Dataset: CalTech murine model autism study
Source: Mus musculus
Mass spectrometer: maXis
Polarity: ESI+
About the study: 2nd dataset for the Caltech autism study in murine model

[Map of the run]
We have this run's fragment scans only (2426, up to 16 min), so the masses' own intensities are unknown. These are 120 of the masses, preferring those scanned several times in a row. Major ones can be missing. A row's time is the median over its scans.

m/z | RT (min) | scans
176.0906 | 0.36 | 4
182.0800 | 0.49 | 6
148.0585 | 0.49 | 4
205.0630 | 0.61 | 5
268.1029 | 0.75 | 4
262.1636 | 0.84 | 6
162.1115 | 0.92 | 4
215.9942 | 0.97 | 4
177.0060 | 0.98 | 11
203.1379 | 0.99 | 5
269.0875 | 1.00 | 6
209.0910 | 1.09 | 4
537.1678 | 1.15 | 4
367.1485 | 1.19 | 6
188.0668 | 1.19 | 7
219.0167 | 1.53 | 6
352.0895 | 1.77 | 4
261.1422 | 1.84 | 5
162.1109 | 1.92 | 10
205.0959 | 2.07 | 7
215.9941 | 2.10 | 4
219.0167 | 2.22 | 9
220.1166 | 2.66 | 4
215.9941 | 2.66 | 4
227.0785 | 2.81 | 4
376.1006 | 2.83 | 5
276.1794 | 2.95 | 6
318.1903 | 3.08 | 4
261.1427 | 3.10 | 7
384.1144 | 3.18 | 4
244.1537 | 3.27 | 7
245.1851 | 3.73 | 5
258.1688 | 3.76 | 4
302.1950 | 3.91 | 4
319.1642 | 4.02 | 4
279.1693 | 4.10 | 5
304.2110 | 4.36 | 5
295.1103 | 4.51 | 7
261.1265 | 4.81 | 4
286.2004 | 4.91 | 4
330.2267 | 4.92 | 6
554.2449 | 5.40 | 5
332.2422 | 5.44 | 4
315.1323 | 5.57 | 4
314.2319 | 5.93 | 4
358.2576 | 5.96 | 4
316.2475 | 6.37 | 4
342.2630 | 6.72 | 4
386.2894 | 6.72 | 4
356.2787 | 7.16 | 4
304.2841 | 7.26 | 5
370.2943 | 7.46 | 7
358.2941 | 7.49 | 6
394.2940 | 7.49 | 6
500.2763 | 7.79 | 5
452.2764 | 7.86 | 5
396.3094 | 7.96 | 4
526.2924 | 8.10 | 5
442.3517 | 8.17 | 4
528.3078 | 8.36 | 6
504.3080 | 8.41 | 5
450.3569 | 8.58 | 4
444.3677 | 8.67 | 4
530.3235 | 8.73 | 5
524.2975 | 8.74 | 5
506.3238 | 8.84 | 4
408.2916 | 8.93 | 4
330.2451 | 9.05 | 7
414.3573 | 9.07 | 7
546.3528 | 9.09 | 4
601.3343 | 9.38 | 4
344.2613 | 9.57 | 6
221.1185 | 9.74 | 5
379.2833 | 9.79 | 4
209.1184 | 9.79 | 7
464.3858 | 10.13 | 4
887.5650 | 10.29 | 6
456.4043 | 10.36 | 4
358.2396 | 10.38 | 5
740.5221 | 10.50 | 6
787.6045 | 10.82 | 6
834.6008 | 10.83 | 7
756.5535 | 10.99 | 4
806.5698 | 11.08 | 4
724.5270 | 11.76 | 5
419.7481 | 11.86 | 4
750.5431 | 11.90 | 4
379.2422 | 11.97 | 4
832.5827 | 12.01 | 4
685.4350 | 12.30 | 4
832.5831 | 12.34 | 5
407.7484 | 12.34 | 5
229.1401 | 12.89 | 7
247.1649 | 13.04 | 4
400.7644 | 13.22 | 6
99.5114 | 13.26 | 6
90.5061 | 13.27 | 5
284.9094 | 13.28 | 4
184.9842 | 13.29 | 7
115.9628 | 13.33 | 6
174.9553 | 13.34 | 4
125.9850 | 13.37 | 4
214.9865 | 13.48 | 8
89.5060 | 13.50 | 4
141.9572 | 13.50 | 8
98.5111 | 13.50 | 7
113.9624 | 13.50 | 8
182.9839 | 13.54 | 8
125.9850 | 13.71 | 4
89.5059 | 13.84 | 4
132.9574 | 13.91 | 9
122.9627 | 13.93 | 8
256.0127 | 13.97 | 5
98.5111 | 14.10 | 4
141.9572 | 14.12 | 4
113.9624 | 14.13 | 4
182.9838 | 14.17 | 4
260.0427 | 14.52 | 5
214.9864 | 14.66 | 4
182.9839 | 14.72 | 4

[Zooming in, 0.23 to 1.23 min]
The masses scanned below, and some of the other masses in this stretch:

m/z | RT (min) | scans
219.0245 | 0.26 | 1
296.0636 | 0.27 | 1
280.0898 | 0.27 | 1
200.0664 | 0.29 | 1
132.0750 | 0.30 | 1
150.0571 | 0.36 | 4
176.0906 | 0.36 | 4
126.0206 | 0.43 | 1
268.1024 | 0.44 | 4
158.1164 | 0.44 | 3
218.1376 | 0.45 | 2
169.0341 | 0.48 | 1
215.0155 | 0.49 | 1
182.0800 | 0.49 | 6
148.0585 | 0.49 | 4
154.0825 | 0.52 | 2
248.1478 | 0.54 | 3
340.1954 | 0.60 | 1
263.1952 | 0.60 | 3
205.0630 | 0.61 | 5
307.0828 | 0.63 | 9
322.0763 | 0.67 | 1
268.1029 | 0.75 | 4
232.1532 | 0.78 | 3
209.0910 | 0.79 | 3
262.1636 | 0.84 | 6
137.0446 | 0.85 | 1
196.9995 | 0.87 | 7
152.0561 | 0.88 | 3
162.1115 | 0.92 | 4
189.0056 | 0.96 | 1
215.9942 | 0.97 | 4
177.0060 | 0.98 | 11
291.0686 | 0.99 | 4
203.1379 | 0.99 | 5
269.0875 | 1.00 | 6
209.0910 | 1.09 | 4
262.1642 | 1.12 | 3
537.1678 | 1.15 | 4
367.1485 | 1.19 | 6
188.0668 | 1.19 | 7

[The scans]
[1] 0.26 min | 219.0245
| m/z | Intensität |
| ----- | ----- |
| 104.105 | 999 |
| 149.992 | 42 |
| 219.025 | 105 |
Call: Reads as inorganic or metal-containing ion. This scan alone may not settle the call.

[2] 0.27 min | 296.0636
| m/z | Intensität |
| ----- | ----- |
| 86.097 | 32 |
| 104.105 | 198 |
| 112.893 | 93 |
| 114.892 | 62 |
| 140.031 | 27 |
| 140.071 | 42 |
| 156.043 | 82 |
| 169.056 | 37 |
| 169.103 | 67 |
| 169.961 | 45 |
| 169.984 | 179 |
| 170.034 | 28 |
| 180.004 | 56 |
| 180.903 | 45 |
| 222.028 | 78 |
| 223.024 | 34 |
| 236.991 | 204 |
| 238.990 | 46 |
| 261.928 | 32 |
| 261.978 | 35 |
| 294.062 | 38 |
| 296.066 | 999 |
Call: Tentative composition C8H20KNO6P+. This scan alone may not settle the call.

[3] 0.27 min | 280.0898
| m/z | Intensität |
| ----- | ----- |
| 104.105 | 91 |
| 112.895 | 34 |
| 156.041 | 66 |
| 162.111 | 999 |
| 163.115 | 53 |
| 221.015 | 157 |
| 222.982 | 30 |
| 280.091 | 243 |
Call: [M+Na]+ of C8H20NO6P; best candidate, uncertain: Glycero-3-phosphocholine, C[N+](C)(C)CCOP(=O)([O-])OCC(O)CO. This scan alone may not settle the call.
Candidates for C8H20NO6P [M+Na]+, with the chance of each:
- Glycero-3-phosphocholine, C[N+](C)(C)CCOP(=O)([O-])OCC(O)CO (0.53)
- beta-glycerylphosphocholine, C[N+](C)(C)CCOP(=O)([O-])OC(CO)CO (0.11)
- something else (0.36)
Assigned peaks:
- m/z 104.105 C5H14NO+
- m/z 156.041 C3H11NO4P+
- m/z 162.111 C7H16NO3+
- m/z 280.091 C8H20NNaO6P+ (precursor)

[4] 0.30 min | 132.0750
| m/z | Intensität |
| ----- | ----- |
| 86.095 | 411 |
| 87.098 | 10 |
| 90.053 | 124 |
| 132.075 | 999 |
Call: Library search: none. No confident formula. Small ions: 90.053 C3H8NO2+.

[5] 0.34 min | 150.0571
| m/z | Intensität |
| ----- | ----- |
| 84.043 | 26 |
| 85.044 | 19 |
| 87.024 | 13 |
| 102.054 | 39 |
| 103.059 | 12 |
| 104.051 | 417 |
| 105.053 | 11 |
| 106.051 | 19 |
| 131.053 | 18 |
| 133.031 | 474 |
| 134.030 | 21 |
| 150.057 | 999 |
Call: Likely Methionine, CSCCC(N)C(=O)O (C5H11NO2S, [M+H]+). This scan alone may not settle the call.
Candidates for C5H11NO2S [M+H]+, with the chance of each:
- Methionine, CSCCC(N)C(=O)O (0.73)
- something else (0.27)
Assigned peaks:
- m/z 102.054 C4H8NO2+
- m/z 104.051 C4H10NS+
- m/z 133.031 C5H9O2S+
- m/z 150.057 C5H12NO2S+ (precursor)

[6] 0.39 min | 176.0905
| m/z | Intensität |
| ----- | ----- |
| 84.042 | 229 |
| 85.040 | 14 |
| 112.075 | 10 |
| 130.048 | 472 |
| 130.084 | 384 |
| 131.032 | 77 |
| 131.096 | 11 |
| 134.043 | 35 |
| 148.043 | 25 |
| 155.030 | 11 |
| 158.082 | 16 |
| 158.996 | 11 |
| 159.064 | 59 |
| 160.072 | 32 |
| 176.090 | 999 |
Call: [M+H]+ of C7H13NO4; best candidate, uncertain: Poly(gamma-ethyl L-glutamate), CCOC(=O)CCC(N)C(=O)O. Class: Carboxylic acids and derivatives. This scan alone may not settle the call.
Candidates for C7H13NO4 [M+H]+, with the chance of each:
- Poly(gamma-ethyl L-glutamate), CCOC(=O)CCC(N)C(=O)O (0.61)
- something else (0.39)
Assigned peaks:
- m/z 130.048 C5H8NO3+
- m/z 130.084 C6H12NO2+
- m/z 159.064 C7H11O4+
- m/z 176.090 C7H14NO4+ (precursor)

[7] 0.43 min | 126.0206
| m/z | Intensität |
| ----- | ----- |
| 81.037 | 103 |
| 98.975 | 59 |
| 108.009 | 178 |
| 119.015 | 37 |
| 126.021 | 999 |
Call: Tentative composition C2H8NO3S+. This scan alone may not settle the call.

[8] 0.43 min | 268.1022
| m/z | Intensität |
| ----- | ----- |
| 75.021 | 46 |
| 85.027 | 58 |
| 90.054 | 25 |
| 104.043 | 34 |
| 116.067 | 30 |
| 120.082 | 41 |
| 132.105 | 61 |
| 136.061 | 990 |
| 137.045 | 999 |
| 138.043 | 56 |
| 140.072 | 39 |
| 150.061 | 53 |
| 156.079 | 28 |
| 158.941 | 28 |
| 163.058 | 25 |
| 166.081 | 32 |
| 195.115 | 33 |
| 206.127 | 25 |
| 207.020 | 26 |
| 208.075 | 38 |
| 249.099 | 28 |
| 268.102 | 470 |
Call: Likely formula C10H13N5O4 ([M+H]+, ion C10H14N5O4+). This scan alone may not settle the call.
Assigned peaks:
- m/z 85.027 C4H5O2+
- m/z 136.061 C5H6N5+
- m/z 137.045 C5H5N4O+
- m/z 268.102 C10H14N5O4+ (precursor)

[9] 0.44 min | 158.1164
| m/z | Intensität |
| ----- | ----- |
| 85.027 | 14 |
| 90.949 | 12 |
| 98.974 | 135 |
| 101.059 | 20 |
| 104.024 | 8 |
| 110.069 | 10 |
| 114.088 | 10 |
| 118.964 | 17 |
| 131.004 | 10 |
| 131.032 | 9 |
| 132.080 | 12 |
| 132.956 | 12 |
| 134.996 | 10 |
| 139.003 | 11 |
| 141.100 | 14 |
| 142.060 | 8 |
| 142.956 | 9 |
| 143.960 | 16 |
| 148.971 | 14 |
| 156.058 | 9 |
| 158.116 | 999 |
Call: Tentative composition C8H16NO2+. This scan alone may not settle the call.

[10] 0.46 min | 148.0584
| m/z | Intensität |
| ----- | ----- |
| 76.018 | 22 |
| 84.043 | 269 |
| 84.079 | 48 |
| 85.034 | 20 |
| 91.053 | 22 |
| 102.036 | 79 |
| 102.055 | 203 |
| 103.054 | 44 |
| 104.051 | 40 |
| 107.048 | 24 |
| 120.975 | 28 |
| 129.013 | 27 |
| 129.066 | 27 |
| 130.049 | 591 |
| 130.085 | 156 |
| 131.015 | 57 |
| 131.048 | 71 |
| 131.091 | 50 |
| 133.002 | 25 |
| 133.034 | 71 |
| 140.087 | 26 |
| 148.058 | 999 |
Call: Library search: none. No confident formula. Precursor loses CH2O2 + H2O to 84.043. Small ions: 130.049 C5H8NO3+.

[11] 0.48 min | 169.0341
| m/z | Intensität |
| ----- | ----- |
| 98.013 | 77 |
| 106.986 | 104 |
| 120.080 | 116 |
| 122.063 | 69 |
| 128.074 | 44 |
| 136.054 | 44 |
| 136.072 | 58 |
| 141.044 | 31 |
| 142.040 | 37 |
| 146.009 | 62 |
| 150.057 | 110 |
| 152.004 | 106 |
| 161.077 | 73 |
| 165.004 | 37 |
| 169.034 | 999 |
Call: Tentative composition C5H5N4O3+. This scan alone may not settle the call.

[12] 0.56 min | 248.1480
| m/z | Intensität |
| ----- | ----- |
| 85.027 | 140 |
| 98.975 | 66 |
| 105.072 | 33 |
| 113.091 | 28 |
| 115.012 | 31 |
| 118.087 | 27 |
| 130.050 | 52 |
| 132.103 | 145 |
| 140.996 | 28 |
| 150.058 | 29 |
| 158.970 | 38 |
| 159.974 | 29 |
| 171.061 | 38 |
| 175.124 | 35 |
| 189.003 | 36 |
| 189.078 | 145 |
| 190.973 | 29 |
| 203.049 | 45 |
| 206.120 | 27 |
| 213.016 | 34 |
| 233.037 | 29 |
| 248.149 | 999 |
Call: [M+H]+ of CAR 4:0;O, C11H21NO5 (rule-based lipid annotation).
Assigned peaks:
- m/z 85.027 C4H5O2+
- m/z 130.050 C5H8NO3+
- m/z 248.149 C11H22NO5+ (precursor)

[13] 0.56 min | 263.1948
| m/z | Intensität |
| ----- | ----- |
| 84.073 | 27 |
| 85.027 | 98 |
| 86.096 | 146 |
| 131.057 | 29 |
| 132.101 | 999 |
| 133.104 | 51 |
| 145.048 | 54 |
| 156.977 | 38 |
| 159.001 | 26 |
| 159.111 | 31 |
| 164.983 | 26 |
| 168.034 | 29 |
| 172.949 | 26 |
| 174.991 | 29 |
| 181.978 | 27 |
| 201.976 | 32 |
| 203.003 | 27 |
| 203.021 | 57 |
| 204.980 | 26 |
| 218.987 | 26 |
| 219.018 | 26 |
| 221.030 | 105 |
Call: Tentative composition C12H27N2O4+. This scan alone may not settle the call.
Assigned peaks:
- m/z 85.027 C4H5O2+
- m/z 86.096 C5H12N+
- m/z 132.101 C6H14NO2+

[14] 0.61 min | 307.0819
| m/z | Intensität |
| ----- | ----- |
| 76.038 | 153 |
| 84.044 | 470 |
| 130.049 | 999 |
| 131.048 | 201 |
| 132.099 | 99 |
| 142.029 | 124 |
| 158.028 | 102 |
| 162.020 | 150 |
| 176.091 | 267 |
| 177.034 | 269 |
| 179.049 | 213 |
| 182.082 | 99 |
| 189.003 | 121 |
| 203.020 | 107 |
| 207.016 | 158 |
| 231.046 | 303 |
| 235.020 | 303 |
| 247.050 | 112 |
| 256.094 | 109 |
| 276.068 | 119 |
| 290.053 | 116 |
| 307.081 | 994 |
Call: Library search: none. No confident formula. Precursor loses NH3 to 290.053, C6H8O6 to 131.048. Small ions: 130.049 C5H8NO3+, 84.044 C4H6NO+, 76.038 C2H6NO2+.

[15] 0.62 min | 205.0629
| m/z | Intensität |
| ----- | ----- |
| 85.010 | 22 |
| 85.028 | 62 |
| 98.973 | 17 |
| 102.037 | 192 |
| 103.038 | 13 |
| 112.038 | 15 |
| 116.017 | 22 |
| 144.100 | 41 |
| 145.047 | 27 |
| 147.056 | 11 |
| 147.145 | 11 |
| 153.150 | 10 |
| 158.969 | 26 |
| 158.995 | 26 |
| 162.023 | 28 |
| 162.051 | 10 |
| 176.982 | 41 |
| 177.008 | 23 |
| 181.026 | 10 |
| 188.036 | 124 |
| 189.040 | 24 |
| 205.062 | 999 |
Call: Likely formula C7H12N2O3S ([M+H]+, ion C7H13N2O3S+). This scan alone may not settle the call.
Candidates for C7H12N2O3S [M+H]+, with the chance of each:
- 2-[(2-methyl-1,3-thiazolidine-4-carbonyl)amino]acetic acid, CC1NC(C(=O)NCC(=O)O)CS1 (0.27)
- something else (0.73)
Assigned peaks:
- m/z 85.010 C4H5S+
- m/z 85.028 C4H5O2+
- m/z 102.037 C4H8NS+
- m/z 112.038 C5H6NO2+
- m/z 188.036 C7H10NO3S+
- m/z 205.062 C7H13N2O3S+ (precursor)

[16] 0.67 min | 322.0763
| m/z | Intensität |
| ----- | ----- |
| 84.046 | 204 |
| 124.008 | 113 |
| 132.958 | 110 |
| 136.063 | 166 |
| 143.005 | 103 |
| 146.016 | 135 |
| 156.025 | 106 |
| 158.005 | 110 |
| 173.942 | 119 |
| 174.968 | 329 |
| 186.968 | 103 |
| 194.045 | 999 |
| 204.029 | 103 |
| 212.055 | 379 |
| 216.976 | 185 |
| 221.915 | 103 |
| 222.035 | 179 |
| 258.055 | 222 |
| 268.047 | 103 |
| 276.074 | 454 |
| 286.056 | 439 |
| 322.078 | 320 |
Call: Composition C11H16NO10+; not identified further. This scan alone may not settle the call.

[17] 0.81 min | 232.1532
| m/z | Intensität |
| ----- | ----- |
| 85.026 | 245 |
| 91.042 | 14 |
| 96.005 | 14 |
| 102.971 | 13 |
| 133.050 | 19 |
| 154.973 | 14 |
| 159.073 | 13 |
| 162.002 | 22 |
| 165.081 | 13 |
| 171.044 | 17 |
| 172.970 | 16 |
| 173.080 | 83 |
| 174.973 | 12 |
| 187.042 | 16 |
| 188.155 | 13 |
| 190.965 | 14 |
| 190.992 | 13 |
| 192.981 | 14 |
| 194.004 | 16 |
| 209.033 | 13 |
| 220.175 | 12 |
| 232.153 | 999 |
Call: Composition C11H22NO4+; not identified further.

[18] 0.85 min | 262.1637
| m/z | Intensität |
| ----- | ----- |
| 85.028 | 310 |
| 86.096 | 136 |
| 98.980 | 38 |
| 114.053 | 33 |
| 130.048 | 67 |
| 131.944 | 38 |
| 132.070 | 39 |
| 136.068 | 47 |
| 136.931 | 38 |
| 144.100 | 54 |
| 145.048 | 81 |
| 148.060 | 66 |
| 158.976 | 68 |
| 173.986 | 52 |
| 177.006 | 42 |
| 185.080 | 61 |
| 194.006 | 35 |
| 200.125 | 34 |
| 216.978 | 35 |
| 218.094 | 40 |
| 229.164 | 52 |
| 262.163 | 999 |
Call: CAR 5:0;O, C12H23NO5, [M+H]+; acylcarnitine by its class-specific fragments.
Assigned peaks:
- m/z 85.028 C4H5O2+
- m/z 86.096 C5H12N+
- m/z 130.048 C5H8NO3+
- m/z 145.048 C6H9O4+
- m/z 148.060 C5H10NO4+
- m/z 185.080 C9H13O4+
- m/z 262.163 C12H24NO5+ (precursor)

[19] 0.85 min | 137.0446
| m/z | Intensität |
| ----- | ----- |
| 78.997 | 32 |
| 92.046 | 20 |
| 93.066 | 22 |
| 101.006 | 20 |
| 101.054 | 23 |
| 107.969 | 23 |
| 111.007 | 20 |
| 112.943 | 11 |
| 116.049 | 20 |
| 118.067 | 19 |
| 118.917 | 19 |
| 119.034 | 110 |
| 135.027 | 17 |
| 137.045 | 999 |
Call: Likely formula C4H8O5 ([M+H]+, ion C4H9O5+).

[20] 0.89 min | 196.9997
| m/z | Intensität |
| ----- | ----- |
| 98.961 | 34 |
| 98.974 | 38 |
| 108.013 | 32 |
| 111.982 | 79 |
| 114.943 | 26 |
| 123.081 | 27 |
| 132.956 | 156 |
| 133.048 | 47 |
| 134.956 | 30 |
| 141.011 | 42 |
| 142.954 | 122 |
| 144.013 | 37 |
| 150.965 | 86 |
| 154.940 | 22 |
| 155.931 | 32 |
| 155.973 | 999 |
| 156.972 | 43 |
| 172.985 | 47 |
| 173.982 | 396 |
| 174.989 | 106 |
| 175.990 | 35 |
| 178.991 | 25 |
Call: Reads as inorganic or metal-containing ion.

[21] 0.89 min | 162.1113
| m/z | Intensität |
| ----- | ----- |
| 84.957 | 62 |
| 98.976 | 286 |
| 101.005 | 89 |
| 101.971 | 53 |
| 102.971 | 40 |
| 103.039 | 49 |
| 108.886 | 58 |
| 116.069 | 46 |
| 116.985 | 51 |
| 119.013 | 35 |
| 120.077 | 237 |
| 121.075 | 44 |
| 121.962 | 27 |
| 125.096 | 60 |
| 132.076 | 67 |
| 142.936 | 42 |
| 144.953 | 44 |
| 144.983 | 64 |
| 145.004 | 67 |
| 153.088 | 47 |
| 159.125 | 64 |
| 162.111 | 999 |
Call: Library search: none. No confident formula. Precursor loses C2H6O to 116.069, C3H9N to 103.039. Small ions: 116.069 C5H10NO2+, 103.039 C4H7O3+.

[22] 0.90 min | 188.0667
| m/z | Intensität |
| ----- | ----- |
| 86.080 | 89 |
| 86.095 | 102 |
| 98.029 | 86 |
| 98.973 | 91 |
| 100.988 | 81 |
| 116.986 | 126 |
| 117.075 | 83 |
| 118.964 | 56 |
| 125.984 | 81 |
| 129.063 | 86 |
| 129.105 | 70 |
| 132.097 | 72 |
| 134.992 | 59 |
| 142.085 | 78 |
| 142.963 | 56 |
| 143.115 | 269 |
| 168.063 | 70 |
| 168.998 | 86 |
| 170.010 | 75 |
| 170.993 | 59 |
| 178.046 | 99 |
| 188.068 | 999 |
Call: Tentative composition C9H11NNaO2+. This ion alone may not settle the call.

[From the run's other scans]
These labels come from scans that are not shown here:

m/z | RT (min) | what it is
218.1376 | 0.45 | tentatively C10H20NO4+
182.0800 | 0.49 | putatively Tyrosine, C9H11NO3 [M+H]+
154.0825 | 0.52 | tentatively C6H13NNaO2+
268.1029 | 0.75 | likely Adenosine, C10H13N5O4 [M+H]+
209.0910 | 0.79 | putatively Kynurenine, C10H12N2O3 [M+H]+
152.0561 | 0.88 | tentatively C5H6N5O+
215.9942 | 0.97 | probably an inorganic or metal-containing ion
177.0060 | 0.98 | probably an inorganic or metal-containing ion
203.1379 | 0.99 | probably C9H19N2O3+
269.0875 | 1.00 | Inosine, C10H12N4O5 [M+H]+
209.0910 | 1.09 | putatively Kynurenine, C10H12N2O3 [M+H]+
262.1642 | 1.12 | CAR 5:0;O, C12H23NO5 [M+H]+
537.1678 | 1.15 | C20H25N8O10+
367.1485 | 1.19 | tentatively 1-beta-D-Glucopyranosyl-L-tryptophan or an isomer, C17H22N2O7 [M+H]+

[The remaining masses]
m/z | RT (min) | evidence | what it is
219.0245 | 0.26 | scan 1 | probably an inorganic or metal-containing ion
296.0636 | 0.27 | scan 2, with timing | probably [M+K]+ of the molecule that gives 280.0898 (tentatively Glycero-3-phosphocholine)
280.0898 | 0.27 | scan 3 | tentatively Glycero-3-phosphocholine, C8H20NO6P [M+Na]+
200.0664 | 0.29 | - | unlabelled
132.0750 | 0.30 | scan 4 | unlabelled
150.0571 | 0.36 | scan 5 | likely Methionine, C5H11NO2S [M+H]+
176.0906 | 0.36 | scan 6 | tentatively Poly(gamma-ethyl L-glutamate), C7H13NO4 [M+H]+
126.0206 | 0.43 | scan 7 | tentatively C2H8NO3S+
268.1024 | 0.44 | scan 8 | probably C10H13N5O4 [M+H]+
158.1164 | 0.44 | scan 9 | tentatively C8H16NO2+
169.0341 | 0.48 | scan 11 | tentatively C5H5N4O3+
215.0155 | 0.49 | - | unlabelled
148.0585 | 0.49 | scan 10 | unlabelled
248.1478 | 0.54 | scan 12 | CAR 4:0;O, C11H21NO5 [M+H]+
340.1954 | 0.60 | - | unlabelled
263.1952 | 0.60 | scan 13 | tentatively C12H27N2O4+
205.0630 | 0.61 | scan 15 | probably C7H12N2O3S [M+H]+
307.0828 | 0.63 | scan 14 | unlabelled
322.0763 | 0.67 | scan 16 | probably C11H16NO10+
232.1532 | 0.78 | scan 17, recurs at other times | probably C11H22NO4+ (perhaps background, or a peak's tail)
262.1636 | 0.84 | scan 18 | CAR 5:0;O, C12H23NO5 [M+H]+
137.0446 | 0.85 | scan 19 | probably C4H8O5 [M+H]+
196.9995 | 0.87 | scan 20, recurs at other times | probably an inorganic or metal-containing ion (perhaps background, or a peak's tail)
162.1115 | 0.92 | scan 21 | unlabelled
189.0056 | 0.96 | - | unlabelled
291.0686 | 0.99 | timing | probably [M+Na]+ of the molecule that gives 269.0875 (Inosine)
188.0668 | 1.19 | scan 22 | tentatively C9H11NNaO2+

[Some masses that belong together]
- At 0.27 min, 2 masses probably come from one molecule, tentatively Glycero-3-phosphocholine (C8H20NO6P): 280.0898 [M+Na]+ and 296.0636 [M+K]+.
- At 1.00 min, 2 masses probably come from one molecule, Inosine (C10H12N4O5): 269.0875 [M+H]+ and 291.0686 [M+Na]+.